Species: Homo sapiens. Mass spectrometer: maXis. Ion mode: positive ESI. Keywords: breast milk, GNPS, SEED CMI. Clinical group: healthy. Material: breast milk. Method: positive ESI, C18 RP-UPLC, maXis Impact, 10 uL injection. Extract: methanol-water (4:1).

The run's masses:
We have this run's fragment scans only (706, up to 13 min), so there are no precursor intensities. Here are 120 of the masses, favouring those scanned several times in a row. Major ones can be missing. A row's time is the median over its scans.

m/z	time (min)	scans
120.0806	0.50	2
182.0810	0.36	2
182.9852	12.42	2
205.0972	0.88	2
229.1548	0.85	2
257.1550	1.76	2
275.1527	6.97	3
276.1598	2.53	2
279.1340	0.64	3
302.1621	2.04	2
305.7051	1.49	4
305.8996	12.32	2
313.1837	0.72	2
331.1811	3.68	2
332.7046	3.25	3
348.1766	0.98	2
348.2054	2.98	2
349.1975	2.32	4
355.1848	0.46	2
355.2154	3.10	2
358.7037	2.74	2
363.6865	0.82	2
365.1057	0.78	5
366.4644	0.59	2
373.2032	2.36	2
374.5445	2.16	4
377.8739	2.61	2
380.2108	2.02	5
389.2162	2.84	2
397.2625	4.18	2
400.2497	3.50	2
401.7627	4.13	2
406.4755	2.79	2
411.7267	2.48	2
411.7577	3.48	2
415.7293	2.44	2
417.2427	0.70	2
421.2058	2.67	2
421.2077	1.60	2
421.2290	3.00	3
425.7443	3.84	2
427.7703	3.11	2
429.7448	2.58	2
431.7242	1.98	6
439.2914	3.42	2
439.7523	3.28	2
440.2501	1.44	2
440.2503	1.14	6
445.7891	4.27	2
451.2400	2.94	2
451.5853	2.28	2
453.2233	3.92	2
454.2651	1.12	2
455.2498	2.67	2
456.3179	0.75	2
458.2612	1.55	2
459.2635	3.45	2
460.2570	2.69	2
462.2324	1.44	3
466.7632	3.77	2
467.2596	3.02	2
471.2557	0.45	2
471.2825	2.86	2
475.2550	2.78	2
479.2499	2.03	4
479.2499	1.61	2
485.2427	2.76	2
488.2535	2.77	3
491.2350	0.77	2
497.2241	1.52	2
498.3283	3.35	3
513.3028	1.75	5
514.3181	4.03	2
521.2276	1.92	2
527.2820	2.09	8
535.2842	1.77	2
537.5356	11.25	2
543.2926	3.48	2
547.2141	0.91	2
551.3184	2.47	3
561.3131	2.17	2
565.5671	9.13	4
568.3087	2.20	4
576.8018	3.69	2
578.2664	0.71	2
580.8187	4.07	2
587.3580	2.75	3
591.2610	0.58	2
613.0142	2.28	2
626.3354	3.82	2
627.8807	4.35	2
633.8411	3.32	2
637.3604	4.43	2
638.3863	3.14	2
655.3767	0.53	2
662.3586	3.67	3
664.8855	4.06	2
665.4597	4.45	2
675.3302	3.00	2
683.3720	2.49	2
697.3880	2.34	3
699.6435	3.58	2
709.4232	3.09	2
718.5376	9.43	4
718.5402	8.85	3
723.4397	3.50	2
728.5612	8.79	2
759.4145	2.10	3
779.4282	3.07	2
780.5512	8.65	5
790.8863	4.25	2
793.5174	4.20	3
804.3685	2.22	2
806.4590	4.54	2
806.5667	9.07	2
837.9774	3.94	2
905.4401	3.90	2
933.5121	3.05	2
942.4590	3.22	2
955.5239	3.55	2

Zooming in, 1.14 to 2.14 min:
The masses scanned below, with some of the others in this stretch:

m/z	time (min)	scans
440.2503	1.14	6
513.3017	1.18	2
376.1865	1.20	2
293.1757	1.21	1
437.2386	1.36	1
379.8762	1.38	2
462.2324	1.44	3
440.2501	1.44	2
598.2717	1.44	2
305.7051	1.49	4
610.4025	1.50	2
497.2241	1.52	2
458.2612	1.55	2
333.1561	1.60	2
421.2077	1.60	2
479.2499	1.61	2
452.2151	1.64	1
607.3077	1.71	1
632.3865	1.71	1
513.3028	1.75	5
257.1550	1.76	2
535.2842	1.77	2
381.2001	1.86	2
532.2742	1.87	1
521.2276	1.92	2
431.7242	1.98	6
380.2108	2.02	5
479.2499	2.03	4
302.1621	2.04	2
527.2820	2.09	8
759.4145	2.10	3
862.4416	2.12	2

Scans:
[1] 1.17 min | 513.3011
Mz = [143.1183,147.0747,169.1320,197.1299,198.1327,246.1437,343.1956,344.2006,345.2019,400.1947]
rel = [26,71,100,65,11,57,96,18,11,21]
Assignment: Likely formula C23H40N6O7 ([M+H]+, ion C23H41N6O7+). Class: Polypeptides.
Candidates for C23H40N6O7 [M+H]+, with the chance of each: 22% CC(N)C(=O)NC(C(=O)N1CCCC1C(=O)NC(C(=O)NC(CCC(N)=O)C(=O)O)C(C)C)C(C)C (in silico); 78% other
Fragment ions: 400.1947: C17H28N4O7+•; 143.1183: C7H15N2O+

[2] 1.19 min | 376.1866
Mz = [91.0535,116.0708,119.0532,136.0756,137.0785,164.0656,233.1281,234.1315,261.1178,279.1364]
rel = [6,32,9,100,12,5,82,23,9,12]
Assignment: Tentatively Pro-Tyr-Pro, O=C(NC(Cc1ccc(O)cc1)C(=O)N1CCCC1C(=O)O)C1CCCN1 or a related isomer (C19H25N3O5, [M+H]+).
Fragment ions: 279.1364: C17H17N3O+•; 233.1281: C13H17N2O2+; 164.0656: C4H10N3O4+; 136.0756: C8H10NO+; 116.0708: C5H10NO2+; 91.0535: C7H7+

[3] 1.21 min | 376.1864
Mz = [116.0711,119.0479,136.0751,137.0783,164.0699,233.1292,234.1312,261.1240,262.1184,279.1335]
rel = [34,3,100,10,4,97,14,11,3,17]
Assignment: Tentatively Pro-Tyr-Pro, O=C(NC(Cc1ccc(O)cc1)C(=O)N1CCCC1C(=O)O)C1CCCN1 or a related isomer (C19H25N3O5, [M+H]+).
Candidates for C19H25N3O5 [M+H]+, with the chance of each: 35% Pro-Tyr-Pro, O=C(NC(Cc1ccc(O)cc1)C(=O)N1CCCC1C(=O)O)C1CCCN1; 15% Tyr-Pro-Pro, NC(Cc1ccc(O)cc1)C(=O)N1CCCC1C(=O)N1CCCC1C(=O)O; 50% other
Fragment ions: 279.1335: C14H19N2O4+ (loss of C5H7NO); 261.1240: C14H17N2O3+; 233.1292: C13H17N2O2+; 136.0751: C8H10NO+; 116.0711: C5H10NO2+

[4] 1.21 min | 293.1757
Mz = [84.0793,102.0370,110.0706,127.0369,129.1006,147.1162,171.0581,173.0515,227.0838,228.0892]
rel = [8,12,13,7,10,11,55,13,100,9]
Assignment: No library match. No formula scored well. Small ions: 147.1162 C11H15+, 110.0706 C5H8N3+.

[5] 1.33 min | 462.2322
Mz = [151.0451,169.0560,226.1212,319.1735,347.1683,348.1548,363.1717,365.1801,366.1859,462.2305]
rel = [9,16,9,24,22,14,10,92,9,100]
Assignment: Best ion formula, uncertain: C20H33N5NaO6+.
Fragment ions: 462.2305: precursor; 347.1683: C15H24N4NaO4+; 319.1735: C14H24N4NaO3+

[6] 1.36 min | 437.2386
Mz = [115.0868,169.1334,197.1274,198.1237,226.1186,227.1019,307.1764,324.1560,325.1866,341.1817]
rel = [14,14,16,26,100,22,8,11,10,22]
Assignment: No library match. Tentative formulas, best first: C21H33N4O6+ 0.09. Small ions: 115.0868 C5H11N2O+.

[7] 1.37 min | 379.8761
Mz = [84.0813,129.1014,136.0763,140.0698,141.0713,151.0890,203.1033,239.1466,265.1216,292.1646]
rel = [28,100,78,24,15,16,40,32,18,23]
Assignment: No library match. No formula scored well. Small ions: 136.0763 C8H10NO+, 84.0813 C5H10N+.

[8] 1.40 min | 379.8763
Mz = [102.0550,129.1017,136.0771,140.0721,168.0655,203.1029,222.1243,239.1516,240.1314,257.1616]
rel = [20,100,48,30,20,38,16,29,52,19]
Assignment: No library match. No formula scored well. Small ions: 102.0550 C4H8NO2+.

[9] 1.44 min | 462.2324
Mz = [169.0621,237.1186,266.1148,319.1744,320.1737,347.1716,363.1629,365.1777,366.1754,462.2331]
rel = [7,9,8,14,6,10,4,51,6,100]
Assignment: Best ion formula, uncertain: C20H33N5NaO6+.
Fragment ions: 462.2331: precursor; 365.1777: C15H26N4NaO5+ (loss of C5H7NO); 363.1629: C15H24N4NaO5+ (loss of C5H9NO); 347.1716: C17H23N4O4+; 319.1744: C14H24N4NaO3+; 237.1186: C7H17N4O5+; 169.0621: C10H10NaO+

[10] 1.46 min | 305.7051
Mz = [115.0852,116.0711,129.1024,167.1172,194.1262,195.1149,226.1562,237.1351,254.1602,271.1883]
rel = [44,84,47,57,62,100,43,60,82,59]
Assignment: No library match. No formula scored well.

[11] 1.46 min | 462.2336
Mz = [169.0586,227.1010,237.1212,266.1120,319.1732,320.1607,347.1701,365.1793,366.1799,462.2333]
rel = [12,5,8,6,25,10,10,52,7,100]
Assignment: Best ion formula, uncertain: C20H33N5NaO6+. This scan alone may not settle the call.
Fragment ions: 462.2333: precursor; 365.1793: C15H26N4NaO5+ (loss of C5H7NO); 319.1732: C14H24N4NaO3+; 266.1120: C10H17N3NaO4+; 237.1212: C10H18N2NaO3+; 227.1010: C8H16N2NaO4+; 169.0586: C5H10N2NaO3+

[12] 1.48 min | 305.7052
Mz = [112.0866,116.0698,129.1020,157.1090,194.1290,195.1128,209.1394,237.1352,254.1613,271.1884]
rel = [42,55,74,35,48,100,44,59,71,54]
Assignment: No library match. No formula scored well.

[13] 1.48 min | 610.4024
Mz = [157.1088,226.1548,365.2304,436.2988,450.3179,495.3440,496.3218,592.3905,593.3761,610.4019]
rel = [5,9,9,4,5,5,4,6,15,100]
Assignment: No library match. No formula scored well. Precursor loses NH3 to 593.3761, H2O to 592.3905.

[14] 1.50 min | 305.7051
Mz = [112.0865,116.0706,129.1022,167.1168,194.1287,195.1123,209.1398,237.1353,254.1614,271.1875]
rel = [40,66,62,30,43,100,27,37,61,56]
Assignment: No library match. No formula scored well.

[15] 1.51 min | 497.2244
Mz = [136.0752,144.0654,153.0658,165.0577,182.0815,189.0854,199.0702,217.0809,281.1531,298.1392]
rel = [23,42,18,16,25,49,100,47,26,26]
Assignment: Likely formula C22H32N4O9 ([M+H]+, ion C22H33N4O9+). Class: Polypeptides.
Fragment ions: 298.1392: C13H20N3O5+; 281.1531: C19H21O2+; 217.0809: C8H13N2O5+; 182.0815: C9H12NO3+; 165.0577: C12H7N+•; 153.0658: C7H9N2O2+; 144.0654: C6H10NO3+; 136.0752: C8H10NO+

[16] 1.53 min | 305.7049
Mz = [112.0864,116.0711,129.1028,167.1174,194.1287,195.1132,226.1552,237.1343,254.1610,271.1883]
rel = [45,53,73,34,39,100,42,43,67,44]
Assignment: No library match. No formula scored well.

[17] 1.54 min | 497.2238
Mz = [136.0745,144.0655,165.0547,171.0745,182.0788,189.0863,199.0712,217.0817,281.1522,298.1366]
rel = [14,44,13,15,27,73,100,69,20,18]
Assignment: Likely formula C22H32N4O9 ([M+H]+, ion C22H33N4O9+). Class: Polypeptides.
Fragment ions: 217.0817: C8H13N2O5+; 199.0712: C8H11N2O4+; 189.0863: C7H13N2O4+; 165.0547: C9H9O3+; 144.0655: C6H10NO3+; 136.0745: C6H8N4+•

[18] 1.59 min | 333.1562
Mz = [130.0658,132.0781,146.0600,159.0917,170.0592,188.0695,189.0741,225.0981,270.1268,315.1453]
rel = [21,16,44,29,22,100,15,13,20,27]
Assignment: Tentatively Glutaminyl-tryptophan, NC(=O)CCC(N)C(=O)NC(Cc1c[nH]c2ccccc12)C(=O)O or a related isomer (C16H20N4O4, [M+H]+). Class: Carboxylic acids and derivatives.
Fragment ions: 315.1453: C16H19N4O3+ (loss of H2O); 225.0981: C9H13N4O3+; 188.0695: C9H8N4O+•; 170.0592: C11H8NO+; 159.0917: C10H11N2+; 146.0600: C9H8NO+; 130.0658: C9H8N+

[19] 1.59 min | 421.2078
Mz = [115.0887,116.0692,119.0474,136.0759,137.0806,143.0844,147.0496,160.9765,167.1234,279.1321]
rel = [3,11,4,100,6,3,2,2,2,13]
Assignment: Likely formula C20H28N4O6 ([M+H]+, ion C20H29N4O6+).
Candidates for C20H28N4O6 [M+H]+, with the chance of each: 13% CC(N)C(=O)NC(C)C(=O)NC(Cc1ccc(O)cc1)C(=O)N1CCCC1C(=O)O (in silico); 87% other
Fragment ions: 136.0759: C8H10NO+

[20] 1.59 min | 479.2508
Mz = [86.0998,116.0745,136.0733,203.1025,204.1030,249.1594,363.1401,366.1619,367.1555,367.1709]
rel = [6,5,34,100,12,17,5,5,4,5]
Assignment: Likely formula C23H34N4O7 ([M+H]+, ion C23H35N4O7+). Class: Polypeptides.
Candidates for C23H34N4O7 [M+H]+, with the chance of each: 6% CC(C)CC(NC(=O)C(N)Cc1ccc(O)cc1)C(=O)N1CCCC1C(=O)NC(CO)C(=O)O (in silico); 6% CCC(C)C(NC(=O)C(N)Cc1ccc(O)cc1)C(=O)N1CCCC1C(=O)NC(CO)C(=O)O (in silico); 88% other
Fragment ions: 249.1594: C14H21N2O2+; 203.1025: C8H15N2O4+

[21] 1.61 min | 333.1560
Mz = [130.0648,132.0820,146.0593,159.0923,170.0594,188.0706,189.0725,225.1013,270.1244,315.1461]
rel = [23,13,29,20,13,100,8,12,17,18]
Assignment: Tentatively Glutaminyl-tryptophan, NC(=O)CCC(N)C(=O)NC(Cc1c[nH]c2ccccc12)C(=O)O or a related isomer (C16H20N4O4, [M+H]+). Class: Carboxylic acids and derivatives.
Fragment ions: 315.1461: C16H19N4O3+ (loss of H2O); 270.1244: C15H16N3O2+ (loss of CH5NO2); 225.1013: C14H13N2O+; 188.0706: C11H10NO2+; 170.0594: C11H8NO+; 159.0923: C10H11N2+; 146.0593: C9H8NO+; 130.0648: C9H8N+

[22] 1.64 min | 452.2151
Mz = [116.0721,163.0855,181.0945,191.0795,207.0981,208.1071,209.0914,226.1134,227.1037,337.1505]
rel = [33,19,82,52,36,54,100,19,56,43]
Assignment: Best ion formula, uncertain: C20H30N5O7+.
Fragment ions: 337.1505: C15H21N4O5+; 227.1037: C10H15N2O4+; 209.0914: C10H13N2O3+; 208.1071: C10H14N3O2+; 207.0981: C7H15N2O5+; 163.0855: C7H9N5+•

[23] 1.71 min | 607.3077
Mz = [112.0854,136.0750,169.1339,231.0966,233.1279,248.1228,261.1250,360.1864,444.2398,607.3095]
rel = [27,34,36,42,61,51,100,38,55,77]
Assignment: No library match. No formula scored well. Small ions: 169.1339 C9H17N2O+.

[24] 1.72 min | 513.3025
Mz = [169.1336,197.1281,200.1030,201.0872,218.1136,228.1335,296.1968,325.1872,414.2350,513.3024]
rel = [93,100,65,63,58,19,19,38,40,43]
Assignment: Likely formula C23H40N6O7 ([M+H]+, ion C23H41N6O7+). Class: Polypeptides.
Candidates for C23H40N6O7 [M+H]+, with the chance of each: 21% CC(NC(=O)C(CCC(N)=O)NC(=O)C(NC(=O)C1CCCN1C(=O)C(N)C(C)C)C(C)C)C(=O)O (in silico); 79% other
Fragment ions: 513.3024: precursor; 414.2350: C18H32N5O6+ (loss of C5H9NO); 325.1872: C15H25N4O4+; 296.1968: C15H26N3O3+; 228.1335: C10H18N3O3+; 218.1136: C8H16N3O4+; 201.0872: C8H13N2O4+; 200.1030: C8H14N3O3+; 197.1281: C10H17N2O2+; 169.1336: C9H17N2O+

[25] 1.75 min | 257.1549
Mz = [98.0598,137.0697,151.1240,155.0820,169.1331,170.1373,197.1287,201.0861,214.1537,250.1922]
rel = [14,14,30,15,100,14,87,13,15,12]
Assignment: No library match. No formula scored well.

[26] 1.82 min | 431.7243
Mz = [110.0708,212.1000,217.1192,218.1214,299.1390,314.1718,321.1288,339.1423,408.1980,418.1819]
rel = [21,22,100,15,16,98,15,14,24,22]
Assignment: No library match. No formula scored well. Small ions: 110.0708 C5H8N3+.

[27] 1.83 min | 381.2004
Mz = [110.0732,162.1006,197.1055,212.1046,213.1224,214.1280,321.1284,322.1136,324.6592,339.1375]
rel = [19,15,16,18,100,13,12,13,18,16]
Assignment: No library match. No formula scored well.

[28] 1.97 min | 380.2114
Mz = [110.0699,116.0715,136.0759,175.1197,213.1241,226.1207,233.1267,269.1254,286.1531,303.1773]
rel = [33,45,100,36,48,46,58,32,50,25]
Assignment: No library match. No formula scored well. Small ions: 136.0759 C8H10NO+.

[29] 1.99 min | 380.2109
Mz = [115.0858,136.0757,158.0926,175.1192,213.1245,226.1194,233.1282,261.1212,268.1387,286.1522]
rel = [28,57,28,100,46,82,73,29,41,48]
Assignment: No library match. No formula scored well. Small ions: 136.0757 C8H10NO+, 115.0858 C5H11N2O+.

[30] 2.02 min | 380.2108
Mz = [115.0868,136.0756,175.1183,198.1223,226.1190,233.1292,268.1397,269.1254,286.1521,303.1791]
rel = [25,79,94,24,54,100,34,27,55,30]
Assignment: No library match. No formula scored well. Small ions: 115.0868 C5H11N2O+.

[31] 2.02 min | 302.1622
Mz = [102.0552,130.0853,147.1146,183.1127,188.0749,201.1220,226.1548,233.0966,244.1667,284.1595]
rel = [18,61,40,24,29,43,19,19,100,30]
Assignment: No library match. No formula scored well. Small ions: 102.0552 C4H8NO2+.

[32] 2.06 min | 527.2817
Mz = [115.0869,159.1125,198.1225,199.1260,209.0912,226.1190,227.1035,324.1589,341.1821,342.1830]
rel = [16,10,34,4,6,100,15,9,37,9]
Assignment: Likely formula C23H38N6O8 ([M+H]+, ion C23H39N6O8+).
Candidates for C23H38N6O8 [M+H]+, with the chance of each: 16% CC(C)C(NC(=O)C(N)CO)C(=O)N1CCCC1C(=O)NC(CCC(N)=O)C(=O)N1CCCC1C(=O)O (in silico); 84% other
Fragment ions: 341.1821: C15H25N4O5+; 324.1589: C20H22NO3+; 209.0912: C10H13N2O3+; 198.1225: C7H14N6O+•; 159.1125: C7H15N2O2+; 115.0869: C5H11N2O+

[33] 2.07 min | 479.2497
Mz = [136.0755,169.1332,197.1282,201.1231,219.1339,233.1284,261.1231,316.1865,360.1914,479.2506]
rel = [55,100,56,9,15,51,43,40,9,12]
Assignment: Likely formula C23H34N4O7 ([M+H]+, ion C23H35N4O7+). Class: Polypeptides.
Candidates for C23H34N4O7 [M+H]+, with the chance of each: 21% CC(C)C(NC(=O)C1CCCN1C(=O)C(N)Cc1ccc(O)cc1)C(=O)NC(C(=O)O)C(C)O (in silico); 79% other
Fragment ions: 479.2506: precursor; 360.1914: C19H26N3O4+; 316.1865: C14H26N3O5+; 261.1231: C14H17N2O3+; 233.1284: C13H17N2O2+; 219.1339: C9H19N2O4+; 201.1231: C9H17N2O3+; 197.1282: C10H17N2O2+; 169.1332: C9H17N2O+; 136.0755: C8H10NO+

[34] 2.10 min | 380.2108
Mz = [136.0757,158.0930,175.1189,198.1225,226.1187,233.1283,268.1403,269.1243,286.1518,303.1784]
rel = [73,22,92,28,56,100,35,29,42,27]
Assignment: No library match. No formula scored well. Small ions: 136.0757 C8H10NO+.

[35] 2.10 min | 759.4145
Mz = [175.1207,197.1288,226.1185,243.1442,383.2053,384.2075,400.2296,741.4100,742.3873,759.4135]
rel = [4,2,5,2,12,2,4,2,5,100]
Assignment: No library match. Tentative formulas, best first: C39H59N4O11+ 0.09. Precursor loses NH3 to 742.3873.

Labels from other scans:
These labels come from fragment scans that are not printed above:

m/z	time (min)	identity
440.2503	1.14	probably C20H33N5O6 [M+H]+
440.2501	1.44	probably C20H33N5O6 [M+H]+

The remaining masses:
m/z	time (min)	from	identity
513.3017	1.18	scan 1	probably C23H40N6O7 [M+H]+
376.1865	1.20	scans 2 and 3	tentatively Pro-Tyr-Pro or an isomer, C19H25N3O5 [M+H]+
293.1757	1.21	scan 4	no label
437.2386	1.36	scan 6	no label
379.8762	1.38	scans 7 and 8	no label
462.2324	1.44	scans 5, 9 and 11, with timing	probably [M+Na]+ of the molecule that gives 440.2501 (C20H33N5O6)
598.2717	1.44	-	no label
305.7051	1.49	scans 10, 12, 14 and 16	no label
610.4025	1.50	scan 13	no label
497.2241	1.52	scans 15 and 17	probably C22H32N4O9 [M+H]+
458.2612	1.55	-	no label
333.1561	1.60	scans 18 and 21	tentatively Glutaminyl-tryptophan or an isomer, C16H20N4O4 [M+H]+
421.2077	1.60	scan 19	probably C20H28N4O6 [M+H]+
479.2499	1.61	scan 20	probably C23H34N4O7 [M+H]+
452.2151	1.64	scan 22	tentatively C20H30N5O7+
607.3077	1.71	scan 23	no label
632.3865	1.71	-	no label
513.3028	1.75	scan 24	probably C23H40N6O7 [M+H]+
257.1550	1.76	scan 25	no label
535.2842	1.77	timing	probably [M+Na]+ of the molecule that gives 513.3028 (C23H40N6O7)
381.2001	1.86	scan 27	no label
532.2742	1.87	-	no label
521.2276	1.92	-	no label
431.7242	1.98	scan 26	no label
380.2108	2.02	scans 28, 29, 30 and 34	no label
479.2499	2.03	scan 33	probably C23H34N4O7 [M+H]+
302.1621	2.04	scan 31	no label
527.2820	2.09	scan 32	probably C23H38N6O8 [M+H]+
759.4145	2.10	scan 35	no label
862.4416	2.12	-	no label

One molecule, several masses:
- At 1.44 min, 2 masses probably come from one molecule, C20H33N5O6: 440.2501 [M+H]+ and 462.2324 [M+Na]+.
- At 1.75 min, 2 masses probably come from one molecule, C23H40N6O7: 513.3028 [M+H]+ and 535.2842 [M+Na]+.